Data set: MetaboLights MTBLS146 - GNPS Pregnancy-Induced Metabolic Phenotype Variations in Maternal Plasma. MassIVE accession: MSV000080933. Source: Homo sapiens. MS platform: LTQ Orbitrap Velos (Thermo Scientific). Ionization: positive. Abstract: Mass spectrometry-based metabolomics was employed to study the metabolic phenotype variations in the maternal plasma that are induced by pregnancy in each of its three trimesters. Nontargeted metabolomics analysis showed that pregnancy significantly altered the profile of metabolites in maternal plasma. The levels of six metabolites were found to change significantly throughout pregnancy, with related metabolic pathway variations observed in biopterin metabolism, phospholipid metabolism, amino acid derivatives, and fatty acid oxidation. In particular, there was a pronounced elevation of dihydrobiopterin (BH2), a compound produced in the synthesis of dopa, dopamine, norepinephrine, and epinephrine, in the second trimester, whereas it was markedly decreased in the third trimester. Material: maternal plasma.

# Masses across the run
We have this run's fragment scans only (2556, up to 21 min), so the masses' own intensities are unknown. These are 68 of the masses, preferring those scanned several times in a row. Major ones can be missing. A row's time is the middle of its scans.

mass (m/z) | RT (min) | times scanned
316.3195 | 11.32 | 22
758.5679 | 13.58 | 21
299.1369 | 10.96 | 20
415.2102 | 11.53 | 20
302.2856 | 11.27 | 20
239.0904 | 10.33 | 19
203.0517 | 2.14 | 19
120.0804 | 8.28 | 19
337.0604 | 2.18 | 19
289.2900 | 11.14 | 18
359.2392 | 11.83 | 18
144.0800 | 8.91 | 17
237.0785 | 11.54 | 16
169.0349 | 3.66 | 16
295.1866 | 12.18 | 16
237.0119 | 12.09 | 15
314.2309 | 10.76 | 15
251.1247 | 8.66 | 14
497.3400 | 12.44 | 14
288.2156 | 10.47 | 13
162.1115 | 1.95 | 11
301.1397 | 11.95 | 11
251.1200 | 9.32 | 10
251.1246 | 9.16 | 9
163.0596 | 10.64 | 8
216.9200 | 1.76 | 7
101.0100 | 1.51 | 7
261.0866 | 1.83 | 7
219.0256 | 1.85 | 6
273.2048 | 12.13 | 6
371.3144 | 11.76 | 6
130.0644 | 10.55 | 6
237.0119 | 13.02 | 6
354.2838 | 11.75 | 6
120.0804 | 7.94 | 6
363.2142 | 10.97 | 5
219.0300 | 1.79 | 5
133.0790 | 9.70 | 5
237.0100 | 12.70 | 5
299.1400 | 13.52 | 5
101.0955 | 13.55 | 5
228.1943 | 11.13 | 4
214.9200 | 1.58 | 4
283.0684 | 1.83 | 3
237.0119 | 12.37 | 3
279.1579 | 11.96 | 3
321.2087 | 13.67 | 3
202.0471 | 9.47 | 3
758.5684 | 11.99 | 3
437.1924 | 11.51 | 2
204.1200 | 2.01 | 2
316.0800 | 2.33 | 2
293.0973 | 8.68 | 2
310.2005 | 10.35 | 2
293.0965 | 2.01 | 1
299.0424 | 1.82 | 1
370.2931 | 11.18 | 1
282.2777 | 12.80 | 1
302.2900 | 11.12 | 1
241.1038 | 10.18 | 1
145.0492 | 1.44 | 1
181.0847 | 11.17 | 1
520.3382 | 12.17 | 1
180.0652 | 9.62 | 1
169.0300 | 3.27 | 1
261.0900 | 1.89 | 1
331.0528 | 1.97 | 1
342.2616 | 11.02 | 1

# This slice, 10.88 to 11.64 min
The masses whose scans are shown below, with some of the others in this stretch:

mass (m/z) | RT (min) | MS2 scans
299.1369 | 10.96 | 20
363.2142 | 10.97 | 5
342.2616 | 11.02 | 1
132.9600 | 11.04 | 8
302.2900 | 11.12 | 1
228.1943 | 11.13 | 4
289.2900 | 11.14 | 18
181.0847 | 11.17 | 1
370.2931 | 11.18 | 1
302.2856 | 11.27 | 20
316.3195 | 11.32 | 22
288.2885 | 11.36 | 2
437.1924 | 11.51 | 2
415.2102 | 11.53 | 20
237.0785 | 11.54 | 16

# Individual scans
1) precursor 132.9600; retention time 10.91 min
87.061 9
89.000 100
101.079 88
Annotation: Likely inorganic or metal-containing ion. This scan alone may not settle the call. Confidence 0.78.

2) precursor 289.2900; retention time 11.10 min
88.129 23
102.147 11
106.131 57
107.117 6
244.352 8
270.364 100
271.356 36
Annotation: Ion formula probably C17H38NO2+. The selected precursor is its M+1 isotope peak.

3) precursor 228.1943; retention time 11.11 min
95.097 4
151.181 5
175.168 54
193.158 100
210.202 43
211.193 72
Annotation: Ion formula C13H26NO2+; adduct and structure open. Confidence 0.99.
Assigned peaks:
- 193.158 C13H21O+
- 175.168 C10H23O2+

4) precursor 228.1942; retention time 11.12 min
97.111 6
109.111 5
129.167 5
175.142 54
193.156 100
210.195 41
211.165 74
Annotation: Ion formula probably C13H26NO2+. This scan alone may not settle the call.

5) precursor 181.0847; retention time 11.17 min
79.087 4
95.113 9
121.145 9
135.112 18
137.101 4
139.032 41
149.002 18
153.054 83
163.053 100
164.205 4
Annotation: Ion formula probably C10H13O3+. This scan alone may not settle the call. Some main peaks are unassigned, so the spectrum may be mixed.

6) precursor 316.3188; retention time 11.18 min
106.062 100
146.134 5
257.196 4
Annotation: Ion formula probably C19H42NO2+. This scan alone may not settle the call. Some main peaks are unassigned, so the spectrum may be mixed.

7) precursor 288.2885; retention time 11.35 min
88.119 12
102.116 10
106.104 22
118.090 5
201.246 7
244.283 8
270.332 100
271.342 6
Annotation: Ion formula probably C17H38NO2+. This scan alone may not settle the call. Some main peaks are unassigned, so the spectrum may be mixed.

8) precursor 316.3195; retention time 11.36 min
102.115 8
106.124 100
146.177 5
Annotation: Ion formula probably C19H42NO2+. This scan alone may not settle the call. Some main peaks are unassigned, so the spectrum may be mixed.

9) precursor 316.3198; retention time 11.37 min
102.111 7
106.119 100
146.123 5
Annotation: Ion formula probably C19H42NO2+. This scan alone may not settle the call. Some main peaks are unassigned, so the spectrum may be mixed.

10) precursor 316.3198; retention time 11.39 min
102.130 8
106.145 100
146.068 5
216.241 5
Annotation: Ion formula probably C19H42NO2+. This scan alone may not settle the call. Some main peaks are unassigned, so the spectrum may be mixed.

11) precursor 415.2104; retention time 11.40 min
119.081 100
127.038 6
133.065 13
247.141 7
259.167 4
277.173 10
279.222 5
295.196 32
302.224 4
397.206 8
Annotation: Ion formula probably C24H31O6+. This scan alone may not settle the call. Some main peaks are unassigned, so the spectrum may be mixed.

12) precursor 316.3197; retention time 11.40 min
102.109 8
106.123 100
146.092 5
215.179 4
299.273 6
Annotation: Ion formula probably C19H42NO2+. This scan alone may not settle the call. Some main peaks are unassigned, so the spectrum may be mixed.

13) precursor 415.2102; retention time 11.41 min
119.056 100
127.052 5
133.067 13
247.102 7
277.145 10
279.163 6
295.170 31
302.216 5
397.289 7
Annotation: Ion formula probably C24H31O6+. This scan alone may not settle the call.

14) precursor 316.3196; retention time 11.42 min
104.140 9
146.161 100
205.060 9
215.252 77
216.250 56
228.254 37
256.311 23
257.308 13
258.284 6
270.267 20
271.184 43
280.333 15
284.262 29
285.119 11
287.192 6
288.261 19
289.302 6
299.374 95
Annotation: Ion formula probably C19H42NO2+. This scan alone may not settle the call. Some main peaks are unassigned, so the spectrum may be mixed.

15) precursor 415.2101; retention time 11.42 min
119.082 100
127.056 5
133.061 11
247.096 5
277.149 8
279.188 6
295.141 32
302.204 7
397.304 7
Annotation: Ion formula probably C22H32NaO6+. This scan alone may not settle the call. Confidence 0.78.
Assigned peaks:
- 133.061 C7H10NaO+

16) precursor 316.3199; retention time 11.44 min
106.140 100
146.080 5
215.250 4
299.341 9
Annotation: Ion formula probably C19H42NO2+. This scan alone may not settle the call. Some main peaks are unassigned, so the spectrum may be mixed.

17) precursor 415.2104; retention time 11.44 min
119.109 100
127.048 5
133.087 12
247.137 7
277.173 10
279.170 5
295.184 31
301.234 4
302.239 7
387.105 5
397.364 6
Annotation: Ion formula probably C22H32NaO6+. This scan alone may not settle the call. Some main peaks are unassigned, so the spectrum may be mixed.

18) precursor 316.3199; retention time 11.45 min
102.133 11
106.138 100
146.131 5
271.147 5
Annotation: Ion formula probably C19H42NO2+. This scan alone may not settle the call. Some main peaks are unassigned, so the spectrum may be mixed.

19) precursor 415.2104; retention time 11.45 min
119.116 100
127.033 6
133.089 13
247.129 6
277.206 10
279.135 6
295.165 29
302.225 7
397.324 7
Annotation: Ion formula probably C22H32NaO6+. This scan alone may not settle the call. Some main peaks are unassigned, so the spectrum may be mixed.

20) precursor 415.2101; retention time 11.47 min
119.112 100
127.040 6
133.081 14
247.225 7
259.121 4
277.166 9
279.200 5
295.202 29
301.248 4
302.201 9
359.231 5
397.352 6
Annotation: Ion formula probably C24H31O6+. This scan alone may not settle the call. Some main peaks are unassigned, so the spectrum may be mixed.

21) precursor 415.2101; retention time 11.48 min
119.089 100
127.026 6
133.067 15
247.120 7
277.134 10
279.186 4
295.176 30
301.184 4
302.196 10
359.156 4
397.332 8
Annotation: Ion formula probably C24H31O6+. This scan alone may not settle the call. Some main peaks are unassigned, so the spectrum may be mixed.

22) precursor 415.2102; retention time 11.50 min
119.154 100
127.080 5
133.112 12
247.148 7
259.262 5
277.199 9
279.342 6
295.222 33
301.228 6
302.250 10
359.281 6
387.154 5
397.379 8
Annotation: Ion formula probably C24H31O6+. This scan alone may not settle the call. Some main peaks are unassigned, so the spectrum may be mixed.

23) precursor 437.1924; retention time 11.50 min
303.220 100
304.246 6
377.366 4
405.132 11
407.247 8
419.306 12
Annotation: Ion formula probably C24H30NaO6+. This ion alone may not settle the call. Some main peaks are unassigned, so the spectrum may be mixed.

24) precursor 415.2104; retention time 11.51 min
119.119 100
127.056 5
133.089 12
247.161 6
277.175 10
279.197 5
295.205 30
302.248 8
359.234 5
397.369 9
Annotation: Ion formula probably C24H31O6+. This scan alone may not settle the call. Some main peaks are unassigned, so the spectrum may be mixed.

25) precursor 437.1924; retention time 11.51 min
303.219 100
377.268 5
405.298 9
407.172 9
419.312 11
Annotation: Ion formula probably C24H30NaO6+. This ion alone may not settle the call. Some main peaks are unassigned, so the spectrum may be mixed.

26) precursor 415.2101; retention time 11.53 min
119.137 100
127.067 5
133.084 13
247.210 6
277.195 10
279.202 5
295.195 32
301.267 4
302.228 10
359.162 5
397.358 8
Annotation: Ion formula probably C24H31O6+. This scan alone may not settle the call. Some main peaks are unassigned, so the spectrum may be mixed.

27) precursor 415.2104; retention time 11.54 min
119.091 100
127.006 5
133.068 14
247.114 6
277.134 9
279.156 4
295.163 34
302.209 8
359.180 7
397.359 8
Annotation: Ion formula probably C24H31O6+. This scan alone may not settle the call.

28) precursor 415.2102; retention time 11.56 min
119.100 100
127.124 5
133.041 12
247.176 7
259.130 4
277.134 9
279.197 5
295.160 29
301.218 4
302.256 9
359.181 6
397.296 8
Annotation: Ion formula probably C24H31O6+. This scan alone may not settle the call. Some main peaks are unassigned, so the spectrum may be mixed.

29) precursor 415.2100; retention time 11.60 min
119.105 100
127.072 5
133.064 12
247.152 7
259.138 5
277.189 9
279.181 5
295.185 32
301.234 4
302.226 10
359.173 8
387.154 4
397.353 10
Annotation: Ion formula probably C24H31O6+. This scan alone may not settle the call. Some main peaks are unassigned, so the spectrum may be mixed.

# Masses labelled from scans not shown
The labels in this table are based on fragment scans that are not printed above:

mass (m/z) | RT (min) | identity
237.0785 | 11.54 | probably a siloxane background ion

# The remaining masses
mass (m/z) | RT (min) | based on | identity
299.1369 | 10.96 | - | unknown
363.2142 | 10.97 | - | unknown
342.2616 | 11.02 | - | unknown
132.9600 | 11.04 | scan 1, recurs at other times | probably an inorganic or metal-containing ion (perhaps background, or a peak's tail)
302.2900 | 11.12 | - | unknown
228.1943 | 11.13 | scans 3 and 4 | C13H26NO2+
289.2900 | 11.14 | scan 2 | perhaps an isotope peak of C17H38NO2+
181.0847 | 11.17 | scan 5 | tentatively C10H13O3+ (the spectrum may be mixed)
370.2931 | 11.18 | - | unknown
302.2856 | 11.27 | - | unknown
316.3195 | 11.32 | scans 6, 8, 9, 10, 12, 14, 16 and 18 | tentatively C19H42NO2+ (the spectrum may be mixed)
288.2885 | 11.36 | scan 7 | tentatively C17H38NO2+ (the spectrum may be mixed)
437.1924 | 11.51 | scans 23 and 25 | tentatively C24H30NaO6+ (the spectrum may be mixed)
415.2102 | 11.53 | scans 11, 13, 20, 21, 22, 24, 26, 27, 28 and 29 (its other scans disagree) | tentatively C24H31O6+ (the spectrum may be mixed)